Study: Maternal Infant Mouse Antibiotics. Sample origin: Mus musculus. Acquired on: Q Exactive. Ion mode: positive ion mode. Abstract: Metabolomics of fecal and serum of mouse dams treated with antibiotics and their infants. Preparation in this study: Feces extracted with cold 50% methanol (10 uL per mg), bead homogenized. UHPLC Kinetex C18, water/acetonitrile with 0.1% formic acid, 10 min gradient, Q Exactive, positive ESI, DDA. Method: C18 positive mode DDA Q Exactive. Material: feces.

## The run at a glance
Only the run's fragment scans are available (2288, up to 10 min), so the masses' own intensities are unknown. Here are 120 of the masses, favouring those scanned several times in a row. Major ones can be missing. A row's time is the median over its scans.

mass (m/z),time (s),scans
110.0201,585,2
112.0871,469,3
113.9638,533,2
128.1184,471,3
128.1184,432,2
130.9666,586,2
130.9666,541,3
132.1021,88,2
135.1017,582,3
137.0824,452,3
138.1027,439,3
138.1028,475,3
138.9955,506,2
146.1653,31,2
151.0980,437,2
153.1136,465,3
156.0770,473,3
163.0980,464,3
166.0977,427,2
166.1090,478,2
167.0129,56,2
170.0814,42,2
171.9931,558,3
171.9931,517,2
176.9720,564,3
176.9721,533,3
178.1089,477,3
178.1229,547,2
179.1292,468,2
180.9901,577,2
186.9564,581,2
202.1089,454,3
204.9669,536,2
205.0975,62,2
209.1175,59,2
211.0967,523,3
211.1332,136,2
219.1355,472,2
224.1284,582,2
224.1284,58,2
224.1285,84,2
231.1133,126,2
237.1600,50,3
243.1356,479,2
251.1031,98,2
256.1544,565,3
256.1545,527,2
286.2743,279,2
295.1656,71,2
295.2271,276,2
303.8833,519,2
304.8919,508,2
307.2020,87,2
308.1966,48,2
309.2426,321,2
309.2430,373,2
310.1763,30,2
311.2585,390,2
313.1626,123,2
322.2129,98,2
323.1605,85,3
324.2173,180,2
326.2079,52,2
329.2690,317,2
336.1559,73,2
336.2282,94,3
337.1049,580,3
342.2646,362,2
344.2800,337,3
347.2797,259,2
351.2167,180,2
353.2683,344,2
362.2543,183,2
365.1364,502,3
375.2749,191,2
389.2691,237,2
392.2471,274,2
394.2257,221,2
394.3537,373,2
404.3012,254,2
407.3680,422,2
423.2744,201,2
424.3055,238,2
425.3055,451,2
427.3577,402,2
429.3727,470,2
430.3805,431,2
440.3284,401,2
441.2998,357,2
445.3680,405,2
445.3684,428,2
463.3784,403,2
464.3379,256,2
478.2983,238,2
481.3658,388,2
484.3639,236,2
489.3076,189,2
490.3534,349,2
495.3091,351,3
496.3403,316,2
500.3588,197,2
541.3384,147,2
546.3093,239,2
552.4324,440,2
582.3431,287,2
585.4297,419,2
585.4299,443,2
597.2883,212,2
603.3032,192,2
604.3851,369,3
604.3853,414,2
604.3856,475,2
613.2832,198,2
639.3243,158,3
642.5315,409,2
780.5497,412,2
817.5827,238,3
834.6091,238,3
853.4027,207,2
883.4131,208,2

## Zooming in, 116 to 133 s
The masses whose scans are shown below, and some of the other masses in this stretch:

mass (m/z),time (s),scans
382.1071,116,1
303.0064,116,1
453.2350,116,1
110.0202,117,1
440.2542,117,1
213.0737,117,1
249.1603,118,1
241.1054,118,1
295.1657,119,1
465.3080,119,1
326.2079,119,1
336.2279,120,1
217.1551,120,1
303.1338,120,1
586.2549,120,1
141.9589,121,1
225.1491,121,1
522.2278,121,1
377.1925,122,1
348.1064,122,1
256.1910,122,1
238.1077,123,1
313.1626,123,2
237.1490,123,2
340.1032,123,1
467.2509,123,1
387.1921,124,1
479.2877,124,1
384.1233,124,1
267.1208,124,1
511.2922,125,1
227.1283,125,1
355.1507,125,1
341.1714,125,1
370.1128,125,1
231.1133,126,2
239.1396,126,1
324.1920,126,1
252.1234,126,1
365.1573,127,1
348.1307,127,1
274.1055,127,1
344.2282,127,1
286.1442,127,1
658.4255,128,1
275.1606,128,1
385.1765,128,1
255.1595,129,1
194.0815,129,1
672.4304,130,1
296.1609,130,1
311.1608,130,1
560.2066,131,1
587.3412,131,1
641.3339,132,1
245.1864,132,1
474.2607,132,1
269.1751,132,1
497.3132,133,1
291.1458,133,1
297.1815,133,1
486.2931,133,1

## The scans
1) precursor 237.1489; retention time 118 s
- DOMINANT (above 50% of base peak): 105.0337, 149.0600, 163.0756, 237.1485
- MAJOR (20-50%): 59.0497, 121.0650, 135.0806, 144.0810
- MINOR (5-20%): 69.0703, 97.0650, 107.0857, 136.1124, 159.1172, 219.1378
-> The ion is best explained as C14H21O3+.
Peaks:
- 237.1485 = C14H21O3+ precursor
- 219.1378 = C14H19O2+ loss of H2O
- 163.0756 = C10H11O2+ loss of C4H10O
- 159.1172 = C12H15+ loss of C2H6O3
- 149.0600 = C9H9O2+ loss of C5H12O
- 135.0806 = C9H11O+ loss of C5H10O2
- 121.0650 = C8H9O+ loss of C6H12O2
- 107.0857 = C8H11+ loss of C6H10O3
- 105.0337 = C7H5O+ loss of C7H16O2
- 97.0650 = C6H9O+ loss of C8H12O2
- 69.0703 = C5H9+ loss of C9H12O3
- 59.0497 = C3H7O+ loss of C11H14O2

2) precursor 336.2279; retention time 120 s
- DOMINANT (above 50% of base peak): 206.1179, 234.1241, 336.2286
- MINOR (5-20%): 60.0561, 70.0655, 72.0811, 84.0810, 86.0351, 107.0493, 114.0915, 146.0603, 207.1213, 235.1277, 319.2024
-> C18H30N3O3+; most likely C18H29N3O3 as [M+H]+. No structure assigned. Class: Phenols.
Chance of each structure for C18H29N3O3 [M+H]+:
- CC(=O)NCCCCNCCCNC(=O)CCc1ccc(O)cc1 (in silico) (20%)
- not listed (80%)
Peaks:
- 336.2286 = C18H30N3O3+ precursor
- 319.2024 = C18H27N2O3+ loss of NH3
- 234.1241 = C12H16N3O2+ loss of C6H14O
- 206.1179 = C12H16NO2+ loss of C6H14N2O
- 146.0603 = C9H8NO+ loss of C9H22N2O2
- 114.0915 = C6H12NO+
- 107.0493 = C7H7O+
- 84.0810 = C5H10N+
- 72.0811 = C4H10N+
- 70.0655 = C4H8N+

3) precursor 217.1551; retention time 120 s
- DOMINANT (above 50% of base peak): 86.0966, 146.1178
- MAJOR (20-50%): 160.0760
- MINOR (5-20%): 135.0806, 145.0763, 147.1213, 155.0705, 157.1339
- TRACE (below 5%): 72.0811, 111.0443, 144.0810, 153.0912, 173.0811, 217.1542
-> C10H21N2O3+; most likely C10H20N2O3 as [M+H]+. No structure assigned.
Peaks:
- 217.1542 = C10H21N2O3+ precursor
- 157.1339 = C8H17N2O+ loss of C2H4O2
- 153.0912 = C9H13O2+
- 146.1178 = C7H16NO2+ loss of C3H5NO
- 135.0806 = C9H11O+
- 111.0443 = C6H7O2+
- 86.0966 = C5H12N+ loss of C5H9NO3
- 72.0811 = C4H10N+ loss of C6H11NO3

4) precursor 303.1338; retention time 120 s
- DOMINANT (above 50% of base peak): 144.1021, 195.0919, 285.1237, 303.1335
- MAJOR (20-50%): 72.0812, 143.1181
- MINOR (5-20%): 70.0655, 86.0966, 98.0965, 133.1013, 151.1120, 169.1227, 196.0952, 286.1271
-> C16H19N2O4+; most likely C16H18N2O4 as [M+H]+. No structure assigned. A better scan would help confirm this.
Chance of each structure for C16H18N2O4 [M+H]+:
- Aspergillspin B, OCC(O)C(O)CC(O)c1nccc2c1[nH]c1ccccc12 (42%)
- not listed (58%)
Peaks:
- 303.1335 = C16H19N2O4+ precursor
- 285.1237 = C16H17N2O3+ loss of H2O
- 195.0919 = C13H11N2+ loss of C3H8O4
- 151.1120 = C10H15O+ loss of C6H4N2O3
- 144.1021 = C7H14NO2+ loss of C9H5NO2
- 98.0965 = C6H12N+
- 86.0966 = C5H12N+
- 72.0812 = C4H10N+
- 70.0655 = C4H8N+

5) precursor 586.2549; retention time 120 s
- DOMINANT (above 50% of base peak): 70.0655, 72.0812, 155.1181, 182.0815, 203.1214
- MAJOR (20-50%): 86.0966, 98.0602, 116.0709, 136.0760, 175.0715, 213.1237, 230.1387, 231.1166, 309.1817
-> Ranked ion formulas (unconfirmed): C25H40N5O9S+, score 0.66. The first would be C25H39N5O9S as [M+H]+. Assuming C25H40N5O9S+: assigned product ions: 309.1817 C16H25N2O4+, 230.1387 C11H20NO4+, 213.1237 C10H17N2O3+, 203.1214 C9H19N2OS+, 182.0815 C9H12NO3+, 175.0715 C6H11N2O4+, 155.1181 C8H15N2O+, 136.0760 C8H10NO+, 116.0709 C5H10NO2+, 98.0602 C5H8NO+, 86.0966 C5H12N+, 72.0812 C4H10N+, 70.0655 C4H8N+. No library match.

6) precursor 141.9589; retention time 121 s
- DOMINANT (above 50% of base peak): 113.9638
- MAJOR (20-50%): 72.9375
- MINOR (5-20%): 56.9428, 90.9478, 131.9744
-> Likely inorganic or metal-containing ion.

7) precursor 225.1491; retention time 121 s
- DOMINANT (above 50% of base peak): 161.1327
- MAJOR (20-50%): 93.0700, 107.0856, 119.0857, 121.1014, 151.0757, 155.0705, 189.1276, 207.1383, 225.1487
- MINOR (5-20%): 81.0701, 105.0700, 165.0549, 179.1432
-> Ion formula C13H21O3+; adduct and structure open.
Peaks:
- 225.1487 = C13H21O3+ precursor
- 207.1383 = C13H19O2+ loss of H2O
- 189.1276 = C13H17O+ loss of 2 H2O
- 179.1432 = C12H19O+ loss of CH2O2
- 161.1327 = C12H17+ loss of CH2O2 + H2O
- 155.0705 = C8H11O3+ loss of C5H10
- 151.0757 = C9H11O2+ loss of C4H10O
- 119.0857 = C9H11+ loss of C4H10O3
- 107.0856 = C8H11+ loss of C5H10O3
- 105.0700 = C8H9+ loss of C5H12O3
- 93.0700 = C7H9+ loss of C6H12O3
- 81.0701 = C6H9+ loss of C7H12O3

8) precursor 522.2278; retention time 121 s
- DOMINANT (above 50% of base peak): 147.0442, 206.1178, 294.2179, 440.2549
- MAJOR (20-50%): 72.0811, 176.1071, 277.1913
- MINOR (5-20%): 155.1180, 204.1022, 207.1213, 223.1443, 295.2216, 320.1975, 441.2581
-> By mass alone: 155.1180 C8H15N2O+, 72.0811 C4H10N+. Ranked ion formulas (unconfirmed): C25H36N3O7S+, score 0.36. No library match.

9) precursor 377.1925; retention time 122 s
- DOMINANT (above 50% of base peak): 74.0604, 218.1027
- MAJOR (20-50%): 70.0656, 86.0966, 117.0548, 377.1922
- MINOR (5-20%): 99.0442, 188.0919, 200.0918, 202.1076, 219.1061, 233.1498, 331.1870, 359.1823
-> C16H29N2O8+; most likely C16H28N2O8 as [M+H]+. No structure assigned.
Peaks:
- 377.1922 = C16H29N2O8+ precursor
- 359.1823 = C16H27N2O7+ loss of H2O
- 331.1870 = C15H27N2O6+ loss of CH2O2
- 233.1498 = C10H21N2O4+ loss of C6H8O4
- 218.1027 = C9H16NO5+ loss of C7H13NO3
- 202.1076 = C9H16NO4+ loss of C7H13NO4
- 200.0918 = C9H14NO4+ loss of C7H15NO4
- 188.0919 = C8H14NO4+ loss of C8H15NO4
- 117.0548 = C5H9O3+
- 99.0442 = C5H7O2+
- 86.0966 = C5H12N+
- 74.0604 = C3H8NO+
- 70.0656 = C4H8N+

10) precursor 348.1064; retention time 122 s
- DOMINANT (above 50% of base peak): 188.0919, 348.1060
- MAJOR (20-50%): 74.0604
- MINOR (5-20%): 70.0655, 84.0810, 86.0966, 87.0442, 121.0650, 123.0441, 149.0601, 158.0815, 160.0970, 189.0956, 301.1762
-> By mass alone: 160.0970 C7H14NO3+, 158.0815 C7H12NO3+, 123.0441 C7H7O2+, 121.0650 C8H9O+, 87.0442 C4H7O2+, 86.0966 C5H12N+, 84.0810 C5H10N+, 74.0604 C3H8NO+, 70.0655 C4H8N+. Often a marker: 86.0966 (leucine or isoleucine immonium), 84.0810 (lysine or pipecolate immonium), 70.0655 (proline immonium); isomers are possible. Ranked ion formulas (unconfirmed): C10H23NO10P+, score 0.11. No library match.

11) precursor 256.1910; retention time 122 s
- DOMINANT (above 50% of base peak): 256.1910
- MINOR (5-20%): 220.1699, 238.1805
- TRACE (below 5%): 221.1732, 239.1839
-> C14H26NO3+; most likely C14H25NO3 as [M+H]+. No structure assigned.
Peaks:
- 256.1910 = C14H26NO3+ precursor
- 238.1805 = C14H24NO2+ loss of H2O
- 220.1699 = C14H22NO+ loss of 2 H2O

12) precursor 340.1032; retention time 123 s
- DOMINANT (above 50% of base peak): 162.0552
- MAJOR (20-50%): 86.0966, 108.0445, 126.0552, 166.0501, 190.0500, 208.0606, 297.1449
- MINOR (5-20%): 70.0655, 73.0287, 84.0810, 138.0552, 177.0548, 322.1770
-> C15H18NO8+; most likely C15H17NO8 as [M+H]+. No structure assigned.
Peaks:
- 208.0606 = C10H10NO4+ loss of C5H8O4
- 190.0500 = C10H8NO3+ loss of C5H10O5
- 177.0548 = C10H9O3+ loss of C5H9NO5
- 166.0501 = C8H8NO3+ loss of C7H10O5
- 162.0552 = C9H8NO2+ loss of C6H10O6
- 138.0552 = C7H8NO2+
- 126.0552 = C6H8NO2+
- 108.0445 = C6H6NO+
- 86.0966 = C5H12N+
- 84.0810 = C5H10N+
- 73.0287 = C3H5O2+
- 70.0655 = C4H8N+

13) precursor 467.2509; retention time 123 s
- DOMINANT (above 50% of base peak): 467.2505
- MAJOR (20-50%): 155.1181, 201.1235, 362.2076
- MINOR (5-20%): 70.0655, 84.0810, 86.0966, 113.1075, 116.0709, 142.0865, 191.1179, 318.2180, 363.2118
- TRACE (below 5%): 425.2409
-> C22H35N4O7+; most likely C22H34N4O7 as [M+H]+. No structure assigned. Class: Carboxylic acids and derivatives. A better scan would help confirm this.
Chance of each structure for C22H34N4O7 [M+H]+:
- CC(=O)NC(CCCCN=c1ccn(CCCCC(NC(C)=O)C(=O)O)c(C)c1O)C(=O)O (11%)
- not listed (89%)
Peaks:
- 467.2505 = C22H35N4O7+ precursor
- 425.2409 = C20H33N4O6+ loss of C2H2O
- 362.2076 = C19H28N3O4+ loss of C3H7NO3
- 318.2180 = C18H28N3O2+ loss of C4H7NO5
- 201.1235 = C9H17N2O3+
- 191.1179 = C11H15N2O+
- 155.1181 = C8H15N2O+
- 142.0865 = C7H12NO2+
- 116.0709 = C5H10NO2+
- 113.1075 = C6H13N2+
- 86.0966 = C5H12N+
- 84.0810 = C5H10N+
- 70.0655 = C4H8N+

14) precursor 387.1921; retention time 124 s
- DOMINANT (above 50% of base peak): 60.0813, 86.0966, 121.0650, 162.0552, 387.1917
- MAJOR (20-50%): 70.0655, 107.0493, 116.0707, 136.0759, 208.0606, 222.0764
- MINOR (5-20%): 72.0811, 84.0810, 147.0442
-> C21H27N2O5+; most likely C21H27N2O5 as [M]+. No structure assigned.
Chance of each structure for C21H27N2O5 [M]+:
- C[N+](C)(C)C(Cc1ccc(O)cc1)C(=O)NC(Cc1ccc(O)cc1)C(=O)O (in silico) (22%)
- not listed (78%)
Peaks:
- 387.1917 = C21H27N2O5+ precursor
- 222.0764 = C11H12NO4+ loss of C10H15NO
- 208.0606 = C10H10NO4+ loss of C11H17NO
- 162.0552 = C9H8NO2+
- 147.0442 = C9H7O2+
- 136.0759 = C8H10NO+
- 121.0650 = C8H9O+
- 116.0707 = C5H10NO2+
- 107.0493 = C7H7O+
- 86.0966 = C5H12N+
- 84.0810 = C5H10N+
- 72.0811 = C4H10N+
- 70.0655 = C4H8N+
- 60.0813 = C3H10N+

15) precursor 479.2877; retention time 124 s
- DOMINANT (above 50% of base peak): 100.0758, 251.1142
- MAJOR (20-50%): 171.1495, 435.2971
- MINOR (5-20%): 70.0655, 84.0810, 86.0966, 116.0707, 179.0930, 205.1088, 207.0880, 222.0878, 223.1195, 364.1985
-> Losses from the precursor: CO2 to 435.2971. By mass alone: 171.1495 C9H19N2O+, 116.0707 C5H10NO2+, 100.0758 C5H10NO+, 86.0966 C5H12N+, 84.0810 C5H10N+, 70.0655 C4H8N+. Often a marker: 86.0966 (leucine or isoleucine immonium), 70.0655 (proline immonium); isomers are possible. No confident formula. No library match.

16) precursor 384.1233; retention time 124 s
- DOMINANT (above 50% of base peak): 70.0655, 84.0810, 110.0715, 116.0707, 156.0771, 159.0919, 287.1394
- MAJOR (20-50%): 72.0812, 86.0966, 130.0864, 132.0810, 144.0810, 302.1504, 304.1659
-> C16H22N3O6S+; most likely C16H21N3O6S as [M+H]+. No structure assigned. A better scan would help confirm this.
Chance of each structure for C16H21N3O6S [M+H]+:
- CC(C)C(N)C(=O)NC(Cc1cn(S(=O)(=O)O)c2ccccc12)C(=O)O (in silico) (11%)
- not listed (89%)
Peaks:
- 304.1659 = C16H22N3O3+ loss of SO3
- 302.1504 = C16H20N3O3+ loss of H2O3S
- 287.1394 = C16H19N2O3+ loss of H3NO3S
- 159.0919 = C10H11N2+
- 156.0771 = C6H10N3O2+
- 144.0810 = C10H10N+
- 132.0810 = C9H10N+
- 130.0864 = C6H12NO2+
- 116.0707 = C5H10NO2+
- 110.0715 = C5H8N3+
- 86.0966 = C5H12N+
- 84.0810 = C5H10N+
- 72.0812 = C4H10N+
- 70.0655 = C4H8N+

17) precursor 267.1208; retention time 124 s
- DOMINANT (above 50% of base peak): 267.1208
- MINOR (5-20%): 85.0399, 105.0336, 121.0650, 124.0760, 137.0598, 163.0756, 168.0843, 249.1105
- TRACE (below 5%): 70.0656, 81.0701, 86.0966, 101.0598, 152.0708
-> Losses from the precursor: H2O to 249.1105. By mass alone: 137.0598 C8H9O2+, 124.0760 C7H10NO+, 101.0598 C5H9O2+, 86.0966 C5H12N+, 85.0399 C3H5N2O+, 81.0701 C6H9+, 70.0656 C4H8N+. Often a marker: 86.0966 (leucine or isoleucine immonium), 70.0656 (proline immonium); isomers are possible. No confident formula. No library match.

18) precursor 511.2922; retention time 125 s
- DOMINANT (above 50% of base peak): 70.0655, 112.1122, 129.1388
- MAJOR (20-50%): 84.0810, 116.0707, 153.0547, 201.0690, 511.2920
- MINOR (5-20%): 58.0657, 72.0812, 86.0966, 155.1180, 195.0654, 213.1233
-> Best ion formula, uncertain: C28H39N4O5+. This ion alone may not settle the call.
Peaks:
- 511.2920 = C28H39N4O5+ precursor
- 213.1233 = C10H17N2O3+
- 195.0654 = C10H11O4+
- 155.1180 = C8H15N2O+
- 153.0547 = C8H9O3+
- 129.1388 = C7H17N2+
- 116.0707 = C5H10NO2+
- 112.1122 = C7H14N+
- 86.0966 = C5H12N+
- 84.0810 = C5H10N+
- 72.0812 = C4H10N+
- 70.0655 = C4H8N+
- 58.0657 = C3H8N+

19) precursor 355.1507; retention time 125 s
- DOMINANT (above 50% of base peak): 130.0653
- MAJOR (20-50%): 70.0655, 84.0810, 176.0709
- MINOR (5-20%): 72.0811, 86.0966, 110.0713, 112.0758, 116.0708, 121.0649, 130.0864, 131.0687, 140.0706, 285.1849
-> C16H23N2O7+; most likely C16H19NO7 as [M+NH4]+. No structure assigned. Class: Indoles and derivatives.
Chance of each structure for C16H19NO7 [M+NH4]+:
- 1-DL-(Indole-3-acetyl)-myo-inositol, O=C(Cc1c[nH]c2ccccc12)OC1C(O)C(O)C(O)C(O)C1O (35%)
- (2,3,4,5,6-pentahydroxycyclohexyl) 2-(1H-indol-2-yl)acetate, O=C(Cc1cc2ccccc2[nH]1)OC1C(O)C(O)C(O)C(O)C1O (3%)
- not listed (62%)
Peaks:
- 176.0709 = C10H10NO2+ loss of C6H13NO5
- 140.0706 = C7H10NO2+
- 130.0864 = C6H12NO2+
- 130.0653 = C9H8N+
- 121.0649 = C8H9O+
- 116.0708 = C5H10NO2+
- 112.0758 = C6H10NO+
- 86.0966 = C5H12N+
- 84.0810 = C5H10N+
- 72.0811 = C4H10N+
- 70.0655 = C4H8N+

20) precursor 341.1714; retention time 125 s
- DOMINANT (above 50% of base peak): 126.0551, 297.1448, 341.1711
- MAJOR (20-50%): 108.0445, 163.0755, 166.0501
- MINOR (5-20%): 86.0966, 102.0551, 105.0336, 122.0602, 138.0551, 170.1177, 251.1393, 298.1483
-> Best ion formula, uncertain: C16H25N2O6+.
Peaks:
- 341.1711 = C16H25N2O6+ precursor
- 297.1448 = C14H21N2O5+ loss of C2H4O
- 251.1393 = C13H19N2O3+ loss of C3H6O3
- 170.1177 = C9H16NO2+ loss of C7H9NO4
- 166.0501 = C8H8NO3+ loss of C8H17NO3
- 163.0755 = C10H11O2+ loss of C6H14N2O4
- 138.0551 = C7H8NO2+
- 126.0551 = C6H8NO2+
- 122.0602 = C7H8NO+
- 108.0445 = C6H6NO+
- 105.0336 = C7H5O+
- 102.0551 = C4H8NO2+
- 86.0966 = C5H12N+

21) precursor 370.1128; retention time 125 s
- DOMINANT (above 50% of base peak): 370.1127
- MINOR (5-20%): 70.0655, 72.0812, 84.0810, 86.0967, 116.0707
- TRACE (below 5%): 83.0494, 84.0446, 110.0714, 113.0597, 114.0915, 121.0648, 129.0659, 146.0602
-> Best ion formula, uncertain: C15H17N5NaO5+. This ion alone may not settle the call.
Peaks:
- 370.1127 = C15H17N5NaO5+ precursor
- 146.0602 = C9H8NO+
- 129.0659 = C5H9N2O2+
- 121.0648 = C8H9O+
- 116.0707 = C5H10NO2+
- 114.0915 = C6H12NO+
- 113.0597 = C6H9O2+
- 110.0714 = C5H8N3+
- 86.0967 = C5H12N+
- 84.0810 = C5H10N+
- 84.0446 = C4H6NO+
- 83.0494 = C5H7O+
- 72.0812 = C4H10N+
- 70.0655 = C4H8N+

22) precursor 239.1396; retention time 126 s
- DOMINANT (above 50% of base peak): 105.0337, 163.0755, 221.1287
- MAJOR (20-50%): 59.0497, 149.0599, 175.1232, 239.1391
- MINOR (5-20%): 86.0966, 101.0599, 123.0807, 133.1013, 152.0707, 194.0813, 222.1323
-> Ion formula C12H19N2O3+; adduct and structure open.
Chance of each structure for C12H15NO3 [M+NH4]+:
- Carbofuran, CNC(=O)Oc1cccc2c1OC(C)(C)C2 (16%)
- not listed (84%)
Peaks:
- 239.1391 = C12H19N2O3+ precursor
- 221.1287 = C12H17N2O2+ loss of H2O
- 194.0813 = C10H12NO3+ loss of C2H7N
- 175.1232 = C11H15N2+ loss of CH2O2 + H2O
- 163.0755 = C10H11O2+ loss of C2H8N2O
- 152.0707 = C8H10NO2+ loss of C4H9NO
- 149.0599 = C9H9O2+ loss of C3H10N2O
- 123.0807 = C8H11O+ loss of C4H8N2O2
- 105.0337 = C7H5O+ loss of C5H14N2O2
- 101.0599 = C5H9O2+ loss of C7H10N2O
- 86.0966 = C5H12N+ loss of C7H7NO3
- 59.0497 = C3H7O+ loss of C9H12N2O2

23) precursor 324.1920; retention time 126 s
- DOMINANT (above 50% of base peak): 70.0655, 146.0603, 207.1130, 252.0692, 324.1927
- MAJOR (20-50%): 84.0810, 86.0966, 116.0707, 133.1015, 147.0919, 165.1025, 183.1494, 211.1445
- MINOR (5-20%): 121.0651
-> Best ion formula, uncertain: C16H26N3O4+. A better scan would help confirm this.
Peaks:
- 324.1927 = C16H26N3O4+ precursor
- 211.1445 = C11H19N2O2+ loss of C5H7NO2
- 207.1130 = C11H15N2O2+ loss of C5H11NO2
- 183.1494 = C10H19N2O+ loss of C6H7NO3
- 165.1025 = C9H13N2O+ loss of C7H13NO3
- 147.0919 = C9H11N2+ loss of C7H15NO4
- 146.0603 = C9H8NO+ loss of C7H18N2O3
- 121.0651 = C8H9O+
- 116.0707 = C5H10NO2+
- 86.0966 = C5H12N+
- 84.0810 = C5H10N+
- 70.0655 = C4H8N+

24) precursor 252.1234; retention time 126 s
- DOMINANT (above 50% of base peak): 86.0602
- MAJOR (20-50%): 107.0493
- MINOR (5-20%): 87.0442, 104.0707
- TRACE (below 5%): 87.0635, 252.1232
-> C13H18NO4+; most likely C13H17NO4 as [M+H]+. No structure assigned.
Chance of each structure for C13H17NO4 [M+H]+:
- O=C(O)CCCNC(=O)CCc1ccc(O)cc1 (in silico) (21%)
- not listed (79%)
Peaks:
- 252.1232 = C13H18NO4+ precursor
- 107.0493 = C7H7O+ loss of C6H11NO3
- 104.0707 = C4H10NO2+ loss of C9H8O2
- 87.0442 = C4H7O2+ loss of C9H11NO2
- 86.0602 = C4H8NO+ loss of C9H10O3

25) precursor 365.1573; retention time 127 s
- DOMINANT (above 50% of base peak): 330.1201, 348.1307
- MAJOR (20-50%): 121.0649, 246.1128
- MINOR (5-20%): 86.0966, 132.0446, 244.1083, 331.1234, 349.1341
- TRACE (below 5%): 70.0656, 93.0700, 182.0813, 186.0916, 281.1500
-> Best ion formula, uncertain: C15H21N6O5+.
Peaks:
- 348.1307 = C15H18N5O5+ loss of NH3
- 330.1201 = C15H16N5O4+ loss of H2O + NH3
- 244.1083 = C13H14N3O2+ loss of C2H7N3O3
- 182.0813 = C9H12NO3+ loss of C6H9N5O2
- 132.0446 = C8H6NO+
- 121.0649 = C8H9O+
- 86.0966 = C5H12N+

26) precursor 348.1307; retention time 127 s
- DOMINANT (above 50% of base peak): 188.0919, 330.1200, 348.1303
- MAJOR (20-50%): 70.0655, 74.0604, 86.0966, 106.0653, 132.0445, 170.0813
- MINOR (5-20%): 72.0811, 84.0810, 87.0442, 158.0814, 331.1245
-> Best ion formula, uncertain: C15H18N5O5+. This ion alone may not settle the call.
Peaks:
- 348.1303 = C15H18N5O5+ precursor
- 330.1200 = C15H16N5O4+ loss of H2O
- 188.0919 = C8H14NO4+ loss of C7H4N4O
- 170.0813 = C8H12NO3+ loss of C7H6N4O2
- 158.0814 = C7H12NO3+ loss of C8H6N4O2
- 132.0445 = C8H6NO+
- 106.0653 = C7H8N+
- 87.0442 = C4H7O2+
- 86.0966 = C5H12N+
- 84.0810 = C5H10N+
- 74.0604 = C3H8NO+
- 72.0811 = C4H10N+
- 70.0655 = C4H8N+

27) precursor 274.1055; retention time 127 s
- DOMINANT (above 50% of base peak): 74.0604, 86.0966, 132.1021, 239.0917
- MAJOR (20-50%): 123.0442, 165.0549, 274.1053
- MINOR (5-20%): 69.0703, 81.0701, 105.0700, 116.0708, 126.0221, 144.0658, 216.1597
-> Elutes with scan 24, and together they fit one molecule, C13H17NO4, as [M+H]+ there and [M+Na]+ here. So this ion is probably C13H17NNaO4+.
Peaks:
- 274.1053 = C13H17NNaO4+ precursor
- 165.0549 = C9H9O3+ loss of C4H8NNaO
- 144.0658 = C6H10NO3+ loss of C7H7NaO
- 132.1021 = C6H14NO2+ loss of C7H3NaO2
- 123.0442 = C7H7O2+ loss of C6H10NNaO2
- 116.0708 = C5H10NO2+ loss of C8H7NaO2
- 105.0700 = C8H9+ loss of C5H8NNaO4
- 86.0966 = C5H12N+ loss of C8H5NaO4
- 81.0701 = C6H9+ loss of C7H8NNaO4
- 74.0604 = C3H8NO+
- 69.0703 = C5H9+

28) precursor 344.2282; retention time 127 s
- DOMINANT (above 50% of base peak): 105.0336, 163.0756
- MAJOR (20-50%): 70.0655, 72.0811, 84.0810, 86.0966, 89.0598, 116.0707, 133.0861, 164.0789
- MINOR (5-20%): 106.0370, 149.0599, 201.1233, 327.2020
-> Best ion formula, uncertain: C14H34NO8+.
Peaks:
- 327.2020 = C14H31O8+ loss of NH3
- 163.0756 = C10H11O2+
- 149.0599 = C9H9O2+
- 105.0336 = C7H5O+
- 89.0598 = C4H9O2+

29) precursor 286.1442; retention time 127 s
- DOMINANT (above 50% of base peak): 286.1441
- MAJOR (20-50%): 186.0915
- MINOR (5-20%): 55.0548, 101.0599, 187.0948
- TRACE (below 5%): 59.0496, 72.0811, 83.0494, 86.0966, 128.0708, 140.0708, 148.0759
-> Ion formula C17H20NO3+; adduct and structure open.
Peaks:
- 286.1441 = C17H20NO3+ precursor
- 186.0915 = C12H12NO+ loss of C5H8O2
- 140.0708 = C7H10NO2+ loss of C10H10O
- 128.0708 = C6H10NO2+ loss of C11H10O
- 101.0599 = C5H9O2+ loss of C12H11NO
- 83.0494 = C5H7O+
- 72.0811 = C4H10N+
- 55.0548 = C4H7+

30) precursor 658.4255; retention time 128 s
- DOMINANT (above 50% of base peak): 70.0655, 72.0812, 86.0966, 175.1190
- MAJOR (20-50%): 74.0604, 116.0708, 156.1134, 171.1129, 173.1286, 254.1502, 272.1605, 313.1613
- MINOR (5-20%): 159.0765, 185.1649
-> C29H56N9O8+; most likely C29H55N9O8 as [M+H]+. No structure assigned. Class: Polypeptides.
Peaks:
- 272.1605 = C12H22N3O4+
- 254.1502 = C12H20N3O3+
- 185.1649 = C10H21N2O+
- 175.1190 = C6H15N4O2+
- 173.1286 = C8H17N2O2+
- 171.1129 = C8H15N2O2+
- 159.0765 = C6H11N2O3+
- 156.1134 = C7H14N3O+
- 116.0708 = C5H10NO2+
- 86.0966 = C5H12N+
- 74.0604 = C3H8NO+
- 72.0812 = C4H10N+
- 70.0655 = C4H8N+

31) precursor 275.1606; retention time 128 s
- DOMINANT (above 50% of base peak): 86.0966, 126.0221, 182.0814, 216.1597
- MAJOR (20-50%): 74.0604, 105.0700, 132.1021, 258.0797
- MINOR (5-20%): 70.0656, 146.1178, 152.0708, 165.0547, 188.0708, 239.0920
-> Ion formula C12H23N2O5+; adduct and structure open. This ion alone may not settle the call.
Peaks:
- 216.1597 = C11H22NO3+ loss of CHNO2
- 182.0814 = C9H12NO3+
- 165.0547 = C9H9O3+
- 146.1178 = C7H16NO2+ loss of C5H7NO3
- 132.1021 = C6H14NO2+ loss of C6H9NO3
- 105.0700 = C8H9+
- 86.0966 = C5H12N+ loss of C7H11NO5
- 74.0604 = C3H8NO+
- 70.0656 = C4H8N+

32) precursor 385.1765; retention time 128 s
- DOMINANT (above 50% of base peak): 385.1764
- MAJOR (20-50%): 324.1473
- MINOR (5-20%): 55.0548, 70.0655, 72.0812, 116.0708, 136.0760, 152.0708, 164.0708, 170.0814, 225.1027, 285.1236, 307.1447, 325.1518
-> Ranked ion formulas (unconfirmed): C21H25N2O5+, score 0.80. The first would be C21H24N2O5 as [M+H]+. Assuming C21H25N2O5+: fragment formulas: 307.1447 C19H19N2O2+, 285.1236 C16H17N2O3+, 225.1027 C14H13N2O+, 170.0814 C8H12NO3+, 164.0708 C9H10NO2+, 152.0708 C8H10NO2+, 136.0760 C8H10NO+, 116.0708 C5H10NO2+, 72.0812 C4H10N+, 70.0655 C4H8N+, 55.0548 C4H7+. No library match.

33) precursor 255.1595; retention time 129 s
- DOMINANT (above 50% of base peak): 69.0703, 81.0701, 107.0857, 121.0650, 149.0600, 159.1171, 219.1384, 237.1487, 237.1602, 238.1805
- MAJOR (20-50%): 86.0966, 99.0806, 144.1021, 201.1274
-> Losses from the precursor: H2O to 237.1487, 2 H2O to 219.1384, 3 H2O to 201.1274. By mass alone: 121.0650 C8H9O+, 107.0857 C8H11+, 99.0806 C6H11O+, 86.0966 C5H12N+, 81.0701 C6H9+, 69.0703 C5H9+. Often a marker: 86.0966 (leucine or isoleucine immonium); isomers are possible. No confident formula. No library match.

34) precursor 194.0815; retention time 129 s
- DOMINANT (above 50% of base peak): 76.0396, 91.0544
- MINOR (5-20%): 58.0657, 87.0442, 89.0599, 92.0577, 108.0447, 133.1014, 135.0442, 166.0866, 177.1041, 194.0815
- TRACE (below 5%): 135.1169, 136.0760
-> Likely Phenylacetylglycine, O=C(O)CNC(=O)Cc1ccccc1 (C10H11NO3, [M+H]+). Class: Carboxylic acids and derivatives.
Chance of each structure for C10H11NO3 [M+H]+:
- Phenylacetylglycine, O=C(O)CNC(=O)Cc1ccccc1 (88%)
- not listed (12%)
Peaks:
- 194.0815 = C10H12NO3+ precursor
- 166.0866 = C9H12NO2+ loss of CO
- 136.0760 = C8H10NO+ loss of C2H2O2
- 135.0442 = C8H7O2+ loss of C2H5NO
- 108.0447 = C6H6NO+ loss of C4H6O2
- 91.0544 = C7H7+ benzyl/tropylium
- 89.0599 = C4H9O2+ loss of C6H3NO
- 87.0442 = C4H7O2+ loss of C6H5NO
- 76.0396 = C2H6NO2+ loss of C8H6O
- 58.0657 = C3H8N+ loss of C7H4O3

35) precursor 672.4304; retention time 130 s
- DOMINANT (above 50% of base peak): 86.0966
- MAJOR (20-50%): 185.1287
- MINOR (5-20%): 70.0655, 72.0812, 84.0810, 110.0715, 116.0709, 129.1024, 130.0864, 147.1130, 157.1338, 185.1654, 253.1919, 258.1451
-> Ion formula C31H58N7O9+; adduct and structure open. Class: Carboxylic acids and derivatives.
Peaks:
- 258.1451 = C11H20N3O4+
- 253.1919 = C14H25N2O2+
- 185.1654 = C10H21N2O+
- 185.1287 = C9H17N2O2+
- 157.1338 = C8H17N2O+
- 147.1130 = C6H15N2O2+
- 130.0864 = C6H12NO2+
- 129.1024 = C6H13N2O+
- 116.0709 = C5H10NO2+
- 110.0715 = C5H8N3+
- 86.0966 = C5H12N+
- 84.0810 = C5H10N+
- 72.0812 = C4H10N+
- 70.0655 = C4H8N+

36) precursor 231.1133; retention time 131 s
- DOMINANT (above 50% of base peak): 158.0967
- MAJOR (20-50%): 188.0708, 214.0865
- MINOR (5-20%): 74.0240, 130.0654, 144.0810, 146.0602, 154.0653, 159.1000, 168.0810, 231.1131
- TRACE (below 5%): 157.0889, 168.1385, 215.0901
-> Putatively Tetrahydroharman-3-carboxylic acid (C13H14N2O2, [M+H]+): CC1NC(C(=O)O)Cc2c1[nH]c1ccccc21.
Peaks:
- 231.1131 = C13H15N2O2+ precursor
- 214.0865 = C13H12NO2+ loss of NH3
- 188.0708 = C11H10NO2+ loss of C2H5N
- 168.0810 = C12H10N+ loss of CH5NO2
- 158.0967 = C11H12N+ loss of C2H3NO2
- 154.0653 = C11H8N+ loss of C2H7NO2
- 146.0602 = C9H8NO+ loss of C4H7NO
- 144.0810 = C10H10N+ loss of C3H5NO2
- 130.0654 = C9H8N+ indolylmethyl (quinolinium)
- 74.0240 = C2H4NO2+ loss of C11H11N

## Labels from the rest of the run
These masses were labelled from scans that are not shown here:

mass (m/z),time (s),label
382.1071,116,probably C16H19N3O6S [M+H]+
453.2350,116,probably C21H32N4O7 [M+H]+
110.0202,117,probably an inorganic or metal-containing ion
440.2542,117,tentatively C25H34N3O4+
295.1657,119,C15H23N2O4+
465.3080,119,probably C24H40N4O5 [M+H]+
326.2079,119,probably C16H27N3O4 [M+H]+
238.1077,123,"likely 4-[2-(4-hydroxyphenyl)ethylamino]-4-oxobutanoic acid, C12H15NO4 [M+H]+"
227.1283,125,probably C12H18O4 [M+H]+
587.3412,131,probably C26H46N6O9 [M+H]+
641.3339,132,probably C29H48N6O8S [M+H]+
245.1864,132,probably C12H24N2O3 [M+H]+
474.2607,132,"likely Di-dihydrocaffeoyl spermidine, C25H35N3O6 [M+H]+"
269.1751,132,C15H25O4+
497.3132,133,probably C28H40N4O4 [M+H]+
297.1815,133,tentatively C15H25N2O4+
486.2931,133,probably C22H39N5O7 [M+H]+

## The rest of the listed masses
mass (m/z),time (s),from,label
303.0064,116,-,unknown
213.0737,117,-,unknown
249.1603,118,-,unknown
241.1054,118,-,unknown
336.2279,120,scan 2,probably C18H29N3O3 [M+H]+
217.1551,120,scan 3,probably C10H20N2O3 [M+H]+
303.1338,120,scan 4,probably C16H18N2O4 [M+H]+
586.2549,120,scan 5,unknown
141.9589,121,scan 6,probably an inorganic or metal-containing ion
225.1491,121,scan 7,C13H21O3+
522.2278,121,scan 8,unknown
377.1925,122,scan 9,probably C16H28N2O8 [M+H]+
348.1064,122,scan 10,unknown
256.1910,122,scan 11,probably C14H25NO3 [M+H]+
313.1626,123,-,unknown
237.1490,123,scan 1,C14H21O3+
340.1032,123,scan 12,probably C15H17NO8 [M+H]+
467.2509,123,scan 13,probably C22H34N4O7 [M+H]+
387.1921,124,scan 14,probably C21H27N2O5 [M]+
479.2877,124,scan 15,unknown
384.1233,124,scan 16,probably C16H21N3O6S [M+H]+
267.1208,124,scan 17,unknown
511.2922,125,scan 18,tentatively C28H39N4O5+
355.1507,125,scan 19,probably C16H19NO7 [M+NH4]+
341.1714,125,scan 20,tentatively C16H25N2O6+
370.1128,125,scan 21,tentatively C15H17N5NaO5+
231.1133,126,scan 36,"putatively Tetrahydroharman-3-carboxylic acid, C13H14N2O2 [M+H]+"
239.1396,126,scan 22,C12H19N2O3+
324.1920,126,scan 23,tentatively C16H26N3O4+
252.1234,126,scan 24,probably C13H17NO4 [M+H]+
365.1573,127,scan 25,tentatively C15H21N6O5+
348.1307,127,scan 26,tentatively C15H18N5O5+
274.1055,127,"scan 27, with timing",probably [M+Na]+ of the molecule that gives 252.1234 (C13H17NO4)
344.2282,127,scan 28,tentatively C14H34NO8+
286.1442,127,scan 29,C17H20NO3+
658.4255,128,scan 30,probably C29H55N9O8 [M+H]+
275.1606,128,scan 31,probably C12H23N2O5+
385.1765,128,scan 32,unknown
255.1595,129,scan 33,unknown
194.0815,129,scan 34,"likely Phenylacetylglycine, C10H11NO3 [M+H]+"
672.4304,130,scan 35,C31H58N7O9+
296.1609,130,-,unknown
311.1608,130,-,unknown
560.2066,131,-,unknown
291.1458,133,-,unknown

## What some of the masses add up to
- At 126 s, 2 masses probably come from one molecule, C13H17NO4: 252.1234 [M+H]+ and 274.1055 [M+Na]+.